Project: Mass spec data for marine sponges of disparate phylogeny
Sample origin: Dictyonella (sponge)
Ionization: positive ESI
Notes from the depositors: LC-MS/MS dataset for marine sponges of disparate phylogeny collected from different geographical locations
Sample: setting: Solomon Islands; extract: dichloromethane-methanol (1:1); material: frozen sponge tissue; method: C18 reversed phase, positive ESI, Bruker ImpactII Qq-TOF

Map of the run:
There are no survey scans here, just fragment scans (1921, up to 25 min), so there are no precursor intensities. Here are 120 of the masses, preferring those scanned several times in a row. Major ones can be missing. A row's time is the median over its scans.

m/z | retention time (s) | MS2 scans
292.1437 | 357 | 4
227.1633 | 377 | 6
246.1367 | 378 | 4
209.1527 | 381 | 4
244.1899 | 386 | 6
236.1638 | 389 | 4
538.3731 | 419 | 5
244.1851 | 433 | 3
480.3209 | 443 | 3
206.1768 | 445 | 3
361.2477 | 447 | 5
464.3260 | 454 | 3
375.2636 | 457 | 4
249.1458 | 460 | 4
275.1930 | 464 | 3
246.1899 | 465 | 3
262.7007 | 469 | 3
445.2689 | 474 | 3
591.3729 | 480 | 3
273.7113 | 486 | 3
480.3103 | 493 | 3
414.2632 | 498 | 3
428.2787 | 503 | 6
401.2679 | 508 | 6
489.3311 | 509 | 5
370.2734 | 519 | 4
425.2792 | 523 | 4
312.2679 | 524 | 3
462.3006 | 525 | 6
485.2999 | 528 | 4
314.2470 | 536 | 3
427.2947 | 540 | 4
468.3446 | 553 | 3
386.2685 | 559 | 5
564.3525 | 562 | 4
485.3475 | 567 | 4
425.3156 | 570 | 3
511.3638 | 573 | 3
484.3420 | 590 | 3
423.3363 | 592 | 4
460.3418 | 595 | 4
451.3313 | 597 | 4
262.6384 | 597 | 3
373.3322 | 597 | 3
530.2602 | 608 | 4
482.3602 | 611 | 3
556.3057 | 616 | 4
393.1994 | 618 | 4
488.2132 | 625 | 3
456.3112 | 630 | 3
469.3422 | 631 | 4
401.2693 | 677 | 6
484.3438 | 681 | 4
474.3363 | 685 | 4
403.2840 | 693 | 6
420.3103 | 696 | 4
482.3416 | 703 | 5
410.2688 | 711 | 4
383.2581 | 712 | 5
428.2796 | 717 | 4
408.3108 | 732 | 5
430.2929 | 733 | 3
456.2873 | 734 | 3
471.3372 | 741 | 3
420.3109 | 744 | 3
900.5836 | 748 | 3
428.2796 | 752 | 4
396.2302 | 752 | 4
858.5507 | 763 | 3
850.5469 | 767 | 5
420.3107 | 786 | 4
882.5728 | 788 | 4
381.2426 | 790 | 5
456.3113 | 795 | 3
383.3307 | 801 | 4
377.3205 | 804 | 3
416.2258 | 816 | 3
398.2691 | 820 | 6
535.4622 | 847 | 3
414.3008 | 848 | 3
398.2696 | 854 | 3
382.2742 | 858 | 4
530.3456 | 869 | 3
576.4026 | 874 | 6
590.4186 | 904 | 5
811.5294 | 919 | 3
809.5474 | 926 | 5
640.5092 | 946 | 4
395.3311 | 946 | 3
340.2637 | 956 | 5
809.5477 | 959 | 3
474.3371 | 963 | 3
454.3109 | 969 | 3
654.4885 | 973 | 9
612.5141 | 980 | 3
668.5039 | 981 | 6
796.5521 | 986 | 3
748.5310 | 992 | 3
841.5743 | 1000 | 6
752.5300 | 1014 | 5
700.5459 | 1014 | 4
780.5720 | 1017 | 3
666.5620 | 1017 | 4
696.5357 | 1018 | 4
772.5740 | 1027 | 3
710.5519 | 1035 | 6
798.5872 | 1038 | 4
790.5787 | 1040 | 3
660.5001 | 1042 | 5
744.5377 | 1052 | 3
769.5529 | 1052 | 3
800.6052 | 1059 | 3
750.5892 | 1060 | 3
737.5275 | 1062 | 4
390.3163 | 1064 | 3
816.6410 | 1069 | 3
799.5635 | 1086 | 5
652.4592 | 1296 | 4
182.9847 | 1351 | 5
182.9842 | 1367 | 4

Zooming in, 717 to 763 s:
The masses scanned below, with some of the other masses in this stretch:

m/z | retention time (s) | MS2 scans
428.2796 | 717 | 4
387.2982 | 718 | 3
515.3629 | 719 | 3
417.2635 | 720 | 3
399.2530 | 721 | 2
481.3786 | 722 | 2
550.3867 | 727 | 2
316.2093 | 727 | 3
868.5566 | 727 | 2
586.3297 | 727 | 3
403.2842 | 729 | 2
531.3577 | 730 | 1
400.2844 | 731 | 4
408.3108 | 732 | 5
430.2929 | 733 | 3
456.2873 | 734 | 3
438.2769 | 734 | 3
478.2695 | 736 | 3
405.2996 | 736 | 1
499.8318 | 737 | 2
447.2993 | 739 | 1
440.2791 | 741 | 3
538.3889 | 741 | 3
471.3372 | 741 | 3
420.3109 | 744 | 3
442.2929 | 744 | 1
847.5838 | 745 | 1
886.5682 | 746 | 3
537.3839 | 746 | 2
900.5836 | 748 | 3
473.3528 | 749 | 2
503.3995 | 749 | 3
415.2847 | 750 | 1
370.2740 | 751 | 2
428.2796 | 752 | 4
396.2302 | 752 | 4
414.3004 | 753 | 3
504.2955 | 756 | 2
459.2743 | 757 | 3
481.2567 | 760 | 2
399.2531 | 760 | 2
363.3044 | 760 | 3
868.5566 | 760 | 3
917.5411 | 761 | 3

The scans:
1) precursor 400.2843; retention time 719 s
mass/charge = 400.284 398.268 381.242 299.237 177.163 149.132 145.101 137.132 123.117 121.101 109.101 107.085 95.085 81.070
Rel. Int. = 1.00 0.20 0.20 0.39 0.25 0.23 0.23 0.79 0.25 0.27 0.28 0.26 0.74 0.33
Tentative composition C25H38NO3+. Confidence 0.87.
Fragment ions: m/z 81.070 C6H9+ | m/z 95.085 C7H11+ | m/z 107.085 C8H11+ | m/z 109.101 C8H13+ | m/z 145.101 C11H13+ | m/z 149.132 C11H17+ | m/z 177.163 C13H21+ | m/z 299.237 C21H31O+ loss of C4H7NO2 | m/z 400.284 C25H38NO3+ (precursor)

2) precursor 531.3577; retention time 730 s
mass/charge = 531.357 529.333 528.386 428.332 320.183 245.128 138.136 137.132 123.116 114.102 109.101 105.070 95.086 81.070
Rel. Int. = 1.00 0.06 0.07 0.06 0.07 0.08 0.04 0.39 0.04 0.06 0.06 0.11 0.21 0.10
Low-mass fragments fit 109.101 C8H13+, 105.070 C8H9+, 95.086 C7H11+, 81.070 C6H9+.

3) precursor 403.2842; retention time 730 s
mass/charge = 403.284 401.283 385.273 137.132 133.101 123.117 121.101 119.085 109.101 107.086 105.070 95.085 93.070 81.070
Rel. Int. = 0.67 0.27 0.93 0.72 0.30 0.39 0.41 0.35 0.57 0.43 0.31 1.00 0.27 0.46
Composition C25H39O4+; not identified further. Confidence 1.00. Likely class: Prenol lipids.
Fragment ions: m/z 81.070 C6H9+ | m/z 93.070 C7H9+ | m/z 95.085 C7H11+ | m/z 105.070 C8H9+ | m/z 107.086 C8H11+ | m/z 109.101 C8H13+ | m/z 119.085 C9H11+ | m/z 133.101 C10H13+ | m/z 385.273 C25H37O3+ loss of H2O | m/z 403.284 C25H39O4+ (precursor)

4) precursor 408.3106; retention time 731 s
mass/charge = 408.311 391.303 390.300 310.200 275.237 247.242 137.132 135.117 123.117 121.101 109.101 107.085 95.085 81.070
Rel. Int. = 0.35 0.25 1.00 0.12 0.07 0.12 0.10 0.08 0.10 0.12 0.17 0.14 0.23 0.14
Ion C24H42NO4+, likely [M+H]+ of C24H41NO4; structure open. Confidence 0.84.
Fragment ions: m/z 81.070 C6H9+ | m/z 95.085 C7H11+ | m/z 107.085 C8H11+ | m/z 109.101 C8H13+ | m/z 135.117 C10H15+ | m/z 247.242 C18H31+ loss of C6H11NO4 | m/z 275.237 C19H31O+ loss of C5H11NO3 | m/z 310.200 C17H28NO4+ loss of C7H14 | m/z 390.300 C24H40NO3+ loss of H2O | m/z 408.311 C24H42NO4+ (precursor)

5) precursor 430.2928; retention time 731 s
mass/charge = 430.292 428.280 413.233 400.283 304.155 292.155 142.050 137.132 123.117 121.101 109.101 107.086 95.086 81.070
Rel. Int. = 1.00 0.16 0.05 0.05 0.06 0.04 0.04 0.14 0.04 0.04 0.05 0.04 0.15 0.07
Appears at about the same time as scan 4, and together they fit one molecule, C24H41NO4, as [M+H]+ there and [M+Na]+ here. The ion is then C24H41NNaO4+.
Fragment ions: m/z 81.070 C6H9+ | m/z 95.086 C7H11+ | m/z 107.086 C8H11+ | m/z 109.101 C8H13+ | m/z 142.050 C6H8NO3+ | m/z 400.283 C23H39NNaO3+ loss of CH2O | m/z 430.292 C24H41NNaO4+ (precursor)

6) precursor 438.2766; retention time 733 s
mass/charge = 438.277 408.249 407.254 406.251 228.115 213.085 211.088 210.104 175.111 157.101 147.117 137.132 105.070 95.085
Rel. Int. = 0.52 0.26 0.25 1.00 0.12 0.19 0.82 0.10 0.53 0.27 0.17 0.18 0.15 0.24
Ion C25H41ClNO3+, likely [M+H]+ of C25H40ClNO3; structure open. Confidence 0.80. Likely class: Prenol lipids.
Fragment ions: m/z 95.085 C7H11+ | m/z 105.070 C8H9+ | m/z 147.117 C11H15+ | m/z 157.101 C12H13+ | m/z 175.111 C12H15O+ | m/z 210.104 C12H17ClN+ | m/z 211.088 C12H16ClO+ | m/z 228.115 C12H19ClNO+ | m/z 406.251 C24H37ClNO2+ loss of CH4O | m/z 438.277 C25H41ClNO3+ (precursor)

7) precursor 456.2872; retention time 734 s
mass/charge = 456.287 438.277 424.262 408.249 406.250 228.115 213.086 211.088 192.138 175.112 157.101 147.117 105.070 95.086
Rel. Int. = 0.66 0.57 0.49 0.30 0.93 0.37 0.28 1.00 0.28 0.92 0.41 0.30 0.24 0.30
Tentative composition C25H43ClNO4+. Confidence 0.54.
Fragment ions: m/z 95.086 C7H11+ | m/z 105.070 C8H9+ | m/z 147.117 C11H15+ | m/z 157.101 C12H13+ | m/z 175.112 C12H15O+ | m/z 192.138 C12H18NO+ | m/z 211.088 C12H16ClO+ | m/z 228.115 C12H19ClNO+ | m/z 406.250 C24H37ClNO2+ | m/z 424.262 C24H39ClNO3+ loss of CH4O | m/z 438.277 C25H41ClNO3+ loss of H2O | m/z 456.287 C25H43ClNO4+ (precursor)

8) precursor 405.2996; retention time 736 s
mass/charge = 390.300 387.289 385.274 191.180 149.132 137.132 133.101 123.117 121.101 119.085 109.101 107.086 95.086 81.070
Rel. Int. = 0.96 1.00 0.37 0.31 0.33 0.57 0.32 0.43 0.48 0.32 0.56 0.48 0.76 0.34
Ion C25H41O4+, likely [M+H]+ of C25H40O4; structure open. Confidence 0.84. Likely class: Prenol lipids.
Fragment ions: m/z 81.070 C6H9+ | m/z 95.086 C7H11+ | m/z 107.086 C8H11+ | m/z 109.101 C8H13+ | m/z 119.085 C9H11+ | m/z 133.101 C10H13+ | m/z 149.132 C11H17+ | m/z 191.180 C14H23+ | m/z 387.289 C25H39O3+ loss of H2O

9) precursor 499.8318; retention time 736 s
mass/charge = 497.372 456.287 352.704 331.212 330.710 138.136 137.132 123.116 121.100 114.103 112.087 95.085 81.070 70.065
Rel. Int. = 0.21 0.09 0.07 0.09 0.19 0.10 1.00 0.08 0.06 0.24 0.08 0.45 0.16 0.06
Low-mass fragments fit 95.085 C7H11+, 81.070 C6H9+, 70.065 C4H8N+.

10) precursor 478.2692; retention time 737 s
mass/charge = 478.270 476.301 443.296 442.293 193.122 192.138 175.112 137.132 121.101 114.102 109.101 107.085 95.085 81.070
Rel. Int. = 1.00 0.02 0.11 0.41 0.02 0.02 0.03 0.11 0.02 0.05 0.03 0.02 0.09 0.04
Ion C25H42ClNNaO4+, likely [M+Na]+ of C25H42ClNO4; structure open. Confidence 0.88.
Fragment ions: m/z 81.070 C6H9+ | m/z 95.085 C7H11+ | m/z 107.085 C8H11+ | m/z 109.101 C8H13+ | m/z 175.112 C12H15O+ | m/z 192.138 C12H18NO+ | m/z 193.122 C12H17O2+ | m/z 442.293 C25H41NNaO4+ loss of HCl | m/z 478.270 C25H42ClNNaO4+ (precursor)

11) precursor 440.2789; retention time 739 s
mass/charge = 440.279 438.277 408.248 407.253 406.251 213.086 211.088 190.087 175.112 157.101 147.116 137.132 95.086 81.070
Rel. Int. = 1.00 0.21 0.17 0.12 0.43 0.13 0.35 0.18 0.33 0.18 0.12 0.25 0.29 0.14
Tentative composition C25H39NNaO4+. This ion alone may not settle the call. Confidence 0.87.
Fragment ions: m/z 81.070 C6H9+ | m/z 95.086 C7H11+ | m/z 147.116 C11H15+ | m/z 157.101 C12H13+ | m/z 175.112 C12H15O+ | m/z 190.087 C11H12NO2+ | m/z 408.248 C24H35NNaO3+ loss of CH4O | m/z 440.279 C25H39NNaO4+ (precursor)

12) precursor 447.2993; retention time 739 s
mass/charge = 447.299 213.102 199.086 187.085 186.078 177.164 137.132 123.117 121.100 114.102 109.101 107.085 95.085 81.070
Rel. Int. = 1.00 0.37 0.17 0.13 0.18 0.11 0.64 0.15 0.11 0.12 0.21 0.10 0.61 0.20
Low-mass fragments fit 109.101 C8H13+, 95.085 C7H11+, 81.070 C6H9+.

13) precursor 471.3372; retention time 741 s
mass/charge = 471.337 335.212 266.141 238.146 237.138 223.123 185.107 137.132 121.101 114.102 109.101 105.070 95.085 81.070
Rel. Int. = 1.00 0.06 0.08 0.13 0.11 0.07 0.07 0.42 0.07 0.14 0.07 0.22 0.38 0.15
Low-mass fragments fit 109.101 C8H13+, 105.070 C8H9+, 95.085 C7H11+, 81.070 C6H9+.

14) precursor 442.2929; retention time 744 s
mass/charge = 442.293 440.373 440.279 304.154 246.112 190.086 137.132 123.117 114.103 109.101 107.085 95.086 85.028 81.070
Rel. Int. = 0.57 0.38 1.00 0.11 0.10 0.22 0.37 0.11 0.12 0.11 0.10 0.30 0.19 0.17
Tentative composition C25H41NNaO4+. This ion alone may not settle the call. Confidence 0.87.
Fragment ions: m/z 81.070 C6H9+ | m/z 85.028 C4H5O2+ | m/z 95.086 C7H11+ | m/z 107.085 C8H11+ | m/z 109.101 C8H13+ | m/z 190.086 C11H12NO2+ | m/z 442.293 C25H41NNaO4+ (precursor)

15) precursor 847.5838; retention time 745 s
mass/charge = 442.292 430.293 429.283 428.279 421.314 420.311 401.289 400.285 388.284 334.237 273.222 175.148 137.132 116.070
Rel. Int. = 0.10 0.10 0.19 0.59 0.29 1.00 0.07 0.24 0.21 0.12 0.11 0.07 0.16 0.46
Low-mass fragments fit 116.070 C5H10NO2+.

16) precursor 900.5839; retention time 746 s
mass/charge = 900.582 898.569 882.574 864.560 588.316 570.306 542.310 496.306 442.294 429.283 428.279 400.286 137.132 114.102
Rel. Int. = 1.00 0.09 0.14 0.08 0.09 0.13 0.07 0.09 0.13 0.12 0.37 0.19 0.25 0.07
Losses from the precursor: H2O to 882.574, 2 H2O to 864.560.

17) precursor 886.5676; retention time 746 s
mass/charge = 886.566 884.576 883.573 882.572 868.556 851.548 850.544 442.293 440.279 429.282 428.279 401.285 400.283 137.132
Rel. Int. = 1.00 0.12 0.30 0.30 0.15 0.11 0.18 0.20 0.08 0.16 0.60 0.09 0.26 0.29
Losses from the precursor: H2O to 868.556, 2 H2O to 850.544.

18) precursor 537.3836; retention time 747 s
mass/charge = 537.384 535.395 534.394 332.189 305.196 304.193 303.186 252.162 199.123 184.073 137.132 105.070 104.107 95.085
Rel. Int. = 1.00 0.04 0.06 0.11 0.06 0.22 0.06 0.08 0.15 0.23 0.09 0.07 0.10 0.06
Low-mass fragments fit 105.070 C8H9+, 104.107 C5H14NO+, 95.085 C7H11+.

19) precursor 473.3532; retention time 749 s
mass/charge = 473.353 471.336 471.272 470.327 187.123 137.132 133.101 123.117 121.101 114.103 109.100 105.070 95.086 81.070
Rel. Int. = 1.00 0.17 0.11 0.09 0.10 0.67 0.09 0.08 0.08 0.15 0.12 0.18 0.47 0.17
Low-mass fragments fit 105.070 C8H9+, 95.086 C7H11+, 81.070 C6H9+. Candidate ion formulas, none certain: C32H45N2O+ 0.24.

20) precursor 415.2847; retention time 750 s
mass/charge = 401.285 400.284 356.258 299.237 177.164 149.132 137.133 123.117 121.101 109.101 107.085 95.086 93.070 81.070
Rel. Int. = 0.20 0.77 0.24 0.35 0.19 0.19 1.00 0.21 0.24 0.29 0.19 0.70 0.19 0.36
Tentative composition C26H39O4+. This ion alone may not settle the call. Confidence 0.75.
Fragment ions: m/z 81.070 C6H9+ | m/z 93.070 C7H9+ | m/z 95.086 C7H11+ | m/z 107.085 C8H11+ | m/z 109.101 C8H13+ | m/z 149.132 C11H17+ | m/z 177.164 C13H21+ | m/z 299.237 C21H31O+ loss of C5H8O3

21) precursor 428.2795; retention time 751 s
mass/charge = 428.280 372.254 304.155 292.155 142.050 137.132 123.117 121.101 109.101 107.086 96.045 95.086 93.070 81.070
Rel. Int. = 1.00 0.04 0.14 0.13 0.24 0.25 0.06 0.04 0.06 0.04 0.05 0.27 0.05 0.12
Composition C26H38NO4+; not identified further. Confidence 1.00. Likely class: Prenol lipids.
Fragment ions: m/z 81.070 C6H9+ | m/z 93.070 C7H9+ | m/z 95.086 C7H11+ | m/z 96.045 C5H6NO+ | m/z 107.086 C8H11+ | m/z 109.101 C8H13+ | m/z 142.050 C6H8NO3+ | m/z 292.155 C16H22NO4+ loss of C10H16 | m/z 304.155 C17H22NO4+ loss of C9H16 | m/z 372.254 C23H34NO3+ loss of C3H4O | m/z 428.280 C26H38NO4+ (precursor)

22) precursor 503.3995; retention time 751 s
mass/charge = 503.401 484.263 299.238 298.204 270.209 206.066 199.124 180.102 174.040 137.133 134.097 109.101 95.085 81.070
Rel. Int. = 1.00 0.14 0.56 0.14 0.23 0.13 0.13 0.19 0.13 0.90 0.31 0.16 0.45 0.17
Low-mass fragments fit 134.097 C9H12N+, 109.101 C8H13+, 95.085 C7H11+, 81.070 C6H9+.

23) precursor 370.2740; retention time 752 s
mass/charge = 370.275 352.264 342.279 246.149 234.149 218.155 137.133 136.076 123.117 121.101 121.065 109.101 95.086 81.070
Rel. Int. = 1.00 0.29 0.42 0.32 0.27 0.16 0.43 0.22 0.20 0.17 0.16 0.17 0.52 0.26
Composition C24H36NO2+; not identified further. Confidence 1.00.
Fragment ions: m/z 81.070 C6H9+ | m/z 95.086 C7H11+ | m/z 109.101 C8H13+ | m/z 121.065 C8H9O+ | m/z 136.076 C8H10NO+ | m/z 218.155 C14H20NO+ loss of C10H16O | m/z 234.149 C14H20NO2+ loss of C10H16 | m/z 246.149 C15H20NO2+ loss of C9H16 | m/z 342.279 C23H36NO+ loss of CO | m/z 352.264 C24H34NO+ loss of H2O | m/z 370.275 C24H36NO2+ (precursor)

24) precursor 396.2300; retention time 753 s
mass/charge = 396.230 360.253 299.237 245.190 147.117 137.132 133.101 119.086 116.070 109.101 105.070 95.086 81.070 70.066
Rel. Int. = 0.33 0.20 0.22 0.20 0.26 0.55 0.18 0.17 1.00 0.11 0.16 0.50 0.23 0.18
Losses from the precursor: HCl to 360.253. Low-mass fragments fit 147.117 C11H15+, 133.101 C10H13+, 119.086 C9H11+, 116.070 C5H10NO2+, 109.101 C8H13+, 105.070 C8H9+, 95.086 C7H11+, 81.070 C6H9+, 70.066 C4H8N+. Candidate ion formulas, none certain: C21H35NO4P+ 0.32.

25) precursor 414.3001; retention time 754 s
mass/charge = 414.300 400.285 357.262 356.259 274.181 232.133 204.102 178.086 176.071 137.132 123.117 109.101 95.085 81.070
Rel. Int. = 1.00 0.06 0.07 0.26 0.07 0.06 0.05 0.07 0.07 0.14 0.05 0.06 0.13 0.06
Composition C26H40NO3+; not identified further. Confidence 0.97.
Fragment ions: m/z 81.070 C6H9+ | m/z 95.085 C7H11+ | m/z 109.101 C8H13+ | m/z 176.071 C10H10NO2+ | m/z 178.086 C10H12NO2+ | m/z 204.102 C12H14NO2+ | m/z 232.133 C14H18NO2+ loss of C12H22O | m/z 274.181 C17H24NO2+ loss of C9H16O | m/z 356.259 C23H34NO2+ loss of C3H6O | m/z 400.285 C25H38NO3+ loss of CH2 | m/z 414.300 C26H40NO3+ (precursor)

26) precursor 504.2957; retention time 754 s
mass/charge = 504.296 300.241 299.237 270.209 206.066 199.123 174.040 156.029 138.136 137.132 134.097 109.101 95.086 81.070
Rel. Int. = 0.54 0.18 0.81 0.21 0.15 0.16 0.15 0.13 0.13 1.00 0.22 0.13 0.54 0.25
Low-mass fragments fit 134.097 C9H12N+, 109.101 C8H13+, 95.086 C7H11+, 81.070 C6H9+.

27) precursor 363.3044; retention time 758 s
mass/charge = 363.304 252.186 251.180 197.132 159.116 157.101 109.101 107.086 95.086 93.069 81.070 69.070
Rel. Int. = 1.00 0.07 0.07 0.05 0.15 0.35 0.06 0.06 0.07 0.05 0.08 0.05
Tentative composition C27H39+. Confidence 0.89.
Fragment ions: m/z 69.070 C5H9+ | m/z 81.070 C6H9+ | m/z 93.069 C7H9+ | m/z 95.086 C7H11+ | m/z 107.086 C8H11+ | m/z 109.101 C8H13+ | m/z 157.101 C12H13+ | m/z 159.116 C12H15+ | m/z 197.132 C15H17+ loss of C12H22 | m/z 251.180 C19H23+ loss of C8H16 | m/z 363.304 C27H39+ (precursor)

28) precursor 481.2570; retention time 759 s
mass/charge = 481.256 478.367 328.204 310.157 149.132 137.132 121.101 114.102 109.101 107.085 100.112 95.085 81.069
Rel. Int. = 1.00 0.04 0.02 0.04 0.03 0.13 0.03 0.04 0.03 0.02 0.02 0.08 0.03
Ion C27H38NaO6+, likely [M+Na]+ of C27H38O6; structure open. This ion alone may not settle the call. Confidence 0.79.
Fragment ions: m/z 81.069 C6H9+ | m/z 95.085 C7H11+ | m/z 107.085 C8H11+ | m/z 109.101 C8H13+ | m/z 149.132 C11H17+ | m/z 481.256 C27H38NaO6+ (precursor)

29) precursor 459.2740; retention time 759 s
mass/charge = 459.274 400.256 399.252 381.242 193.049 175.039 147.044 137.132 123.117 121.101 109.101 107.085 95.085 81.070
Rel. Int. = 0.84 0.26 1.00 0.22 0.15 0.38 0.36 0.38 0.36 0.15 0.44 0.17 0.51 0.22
Comes out with scan 28, and together they fit one molecule, C27H38O6, as [M+Na]+ there and [M+H]+ here. So this ion is probably C27H39O6+.
Fragment ions: m/z 81.070 C6H9+ | m/z 95.085 C7H11+ | m/z 107.085 C8H11+ | m/z 109.101 C8H13+ | m/z 147.044 C9H7O2+ | m/z 175.039 C10H7O3+ | m/z 193.049 C10H9O4+ | m/z 381.242 C25H33O3+ loss of C2H6O3 | m/z 399.252 C25H35O4+ loss of C2H4O2 | m/z 459.274 C27H39O6+ (precursor)

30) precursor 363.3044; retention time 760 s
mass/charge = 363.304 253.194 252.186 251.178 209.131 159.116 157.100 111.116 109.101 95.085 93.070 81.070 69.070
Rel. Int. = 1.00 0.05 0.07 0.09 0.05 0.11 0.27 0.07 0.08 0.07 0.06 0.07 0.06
Tentative composition C27H39+. Confidence 0.89.
Fragment ions: m/z 69.070 C5H9+ | m/z 81.070 C6H9+ | m/z 93.070 C7H9+ | m/z 95.085 C7H11+ | m/z 109.101 C8H13+ | m/z 111.116 C8H15+ | m/z 157.100 C12H13+ | m/z 159.116 C12H15+ | m/z 209.131 C16H17+ loss of C11H22 | m/z 251.178 C19H23+ loss of C8H16 | m/z 253.194 C19H25+ loss of C8H14 | m/z 363.304 C27H39+ (precursor)

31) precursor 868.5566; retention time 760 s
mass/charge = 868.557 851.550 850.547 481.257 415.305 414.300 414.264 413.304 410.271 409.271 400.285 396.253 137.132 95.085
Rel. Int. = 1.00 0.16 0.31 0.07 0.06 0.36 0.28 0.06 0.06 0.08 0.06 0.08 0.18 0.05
Losses from the precursor: H2O to 850.547. Low-mass fragments fit 95.085 C7H11+.

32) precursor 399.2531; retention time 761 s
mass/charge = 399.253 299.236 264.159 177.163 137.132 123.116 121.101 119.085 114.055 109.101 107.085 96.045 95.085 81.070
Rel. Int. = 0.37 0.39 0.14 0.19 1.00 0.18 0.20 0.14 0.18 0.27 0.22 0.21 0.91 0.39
Composition C25H35O4+; not identified further. Confidence 1.00. Likely class: Prenol lipids.
Ranked candidates: 0.08 manoalide, CC(=CCCC1=CCC(C2=CC(=O)OC2O)OC1O)CCC1=C(C)CCCC1(C)C as [M+H-H2O]+ | 0.04 CC(=CCCC(C=O)=CCC(O)C1=CC(=O)OC1O)CCC1=C(C)CCCC1(C)C as [M+H-H2O]+ | 0.04 CC(=CCCC1=CCC2OC1OC1OC(=O)C=C21)CCC1=C(C)CCCC1(C)C as [M+H]+ | 0.03 CC(C)=CCCC(C)=CCCC(C)=CCCC1=CCC2OC1OC1OC(=O)C=C21 as [M+H]+ | 0.81 none of these
Fragment ions: m/z 81.070 C6H9+ | m/z 95.085 C7H11+ | m/z 107.085 C8H11+ | m/z 109.101 C8H13+ | m/z 119.085 C9H11+ | m/z 177.163 C13H21+ | m/z 299.236 C21H31O+ loss of C4H4O3 | m/z 399.253 C25H35O4+ (precursor)

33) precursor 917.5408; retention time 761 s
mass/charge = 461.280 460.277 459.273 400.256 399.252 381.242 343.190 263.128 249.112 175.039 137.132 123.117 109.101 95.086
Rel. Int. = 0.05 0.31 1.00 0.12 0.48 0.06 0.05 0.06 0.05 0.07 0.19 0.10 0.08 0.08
Comes out with scan 28, and together they fit one molecule, C27H38O6, as [M+Na]+ there and [2M+H]+ here. Without that clue: Possibly a dimer of the ion at 459.273. Low-mass fragments fit 109.101 C8H13+, 95.086 C7H11+.

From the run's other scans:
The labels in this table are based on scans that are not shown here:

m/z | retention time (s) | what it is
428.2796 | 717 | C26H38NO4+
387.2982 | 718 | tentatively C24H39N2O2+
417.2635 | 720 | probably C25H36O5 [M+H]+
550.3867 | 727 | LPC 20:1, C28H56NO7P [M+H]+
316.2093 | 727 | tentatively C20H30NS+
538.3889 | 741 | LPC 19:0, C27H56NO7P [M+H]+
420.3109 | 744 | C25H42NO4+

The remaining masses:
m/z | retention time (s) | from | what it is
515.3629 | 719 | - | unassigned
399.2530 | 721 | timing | probably [M+H-H2O]+ of the molecule that gives 417.2635 (C25H36O5)
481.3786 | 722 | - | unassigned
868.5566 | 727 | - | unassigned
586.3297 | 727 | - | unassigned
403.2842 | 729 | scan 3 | C25H39O4+
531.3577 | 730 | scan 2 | unassigned
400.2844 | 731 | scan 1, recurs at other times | tentatively C25H38NO3+ (perhaps background, or a peak's tail)
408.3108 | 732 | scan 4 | probably C24H41NO4 [M+H]+
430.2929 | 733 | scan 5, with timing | probably [M+Na]+ of the molecule that gives 408.3108 (C24H41NO4)
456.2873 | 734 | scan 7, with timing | probably [M+H]+ of the molecule that gives 478.2695 (C25H42ClNO4)
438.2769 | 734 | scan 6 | probably C25H40ClNO3 [M+H]+
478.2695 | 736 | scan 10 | probably C25H42ClNO4 [M+Na]+
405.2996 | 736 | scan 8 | probably C25H40O4 [M+H]+
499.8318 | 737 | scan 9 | unassigned
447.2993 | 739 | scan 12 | unassigned
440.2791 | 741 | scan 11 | tentatively C25H39NNaO4+
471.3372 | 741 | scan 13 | unassigned
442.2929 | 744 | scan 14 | tentatively C25H41NNaO4+
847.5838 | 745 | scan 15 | unassigned
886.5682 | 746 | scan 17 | unassigned
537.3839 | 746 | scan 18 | unassigned
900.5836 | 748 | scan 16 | unassigned
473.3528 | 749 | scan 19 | unassigned
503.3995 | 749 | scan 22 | unassigned
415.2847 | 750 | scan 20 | tentatively C26H39O4+
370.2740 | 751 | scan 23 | C24H36NO2+
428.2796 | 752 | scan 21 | C26H38NO4+
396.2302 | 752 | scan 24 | unassigned
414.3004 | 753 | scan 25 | C26H40NO3+
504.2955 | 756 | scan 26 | unassigned
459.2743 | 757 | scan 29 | probably C27H38O6 [M+H]+
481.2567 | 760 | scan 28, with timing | probably [M+Na]+ of the molecule that gives 459.2743 (C27H38O6)
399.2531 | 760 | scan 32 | C25H35O4+
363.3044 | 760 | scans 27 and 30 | tentatively C27H39+
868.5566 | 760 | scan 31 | unassigned
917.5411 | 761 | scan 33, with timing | probably [2M+H]+ of the molecule that gives 459.2743 (C27H38O6)

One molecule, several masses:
- At 720 s, 2 masses probably come from one molecule, C25H36O5: 417.2635 [M+H]+ and 399.2530 [M+H-H2O]+.
- At 732 s, 2 masses probably come from one molecule, C24H41NO4: 408.3108 [M+H]+ and 430.2929 [M+Na]+.
- At 736 s, 2 masses probably come from one molecule, C25H42ClNO4: 478.2695 [M+Na]+ and 456.2873 [M+H]+.
- At 757 s, 3 masses probably come from one molecule, C27H38O6: 459.2743 [M+H]+, 481.2567 [M+Na]+ and 917.5411 [2M+H]+.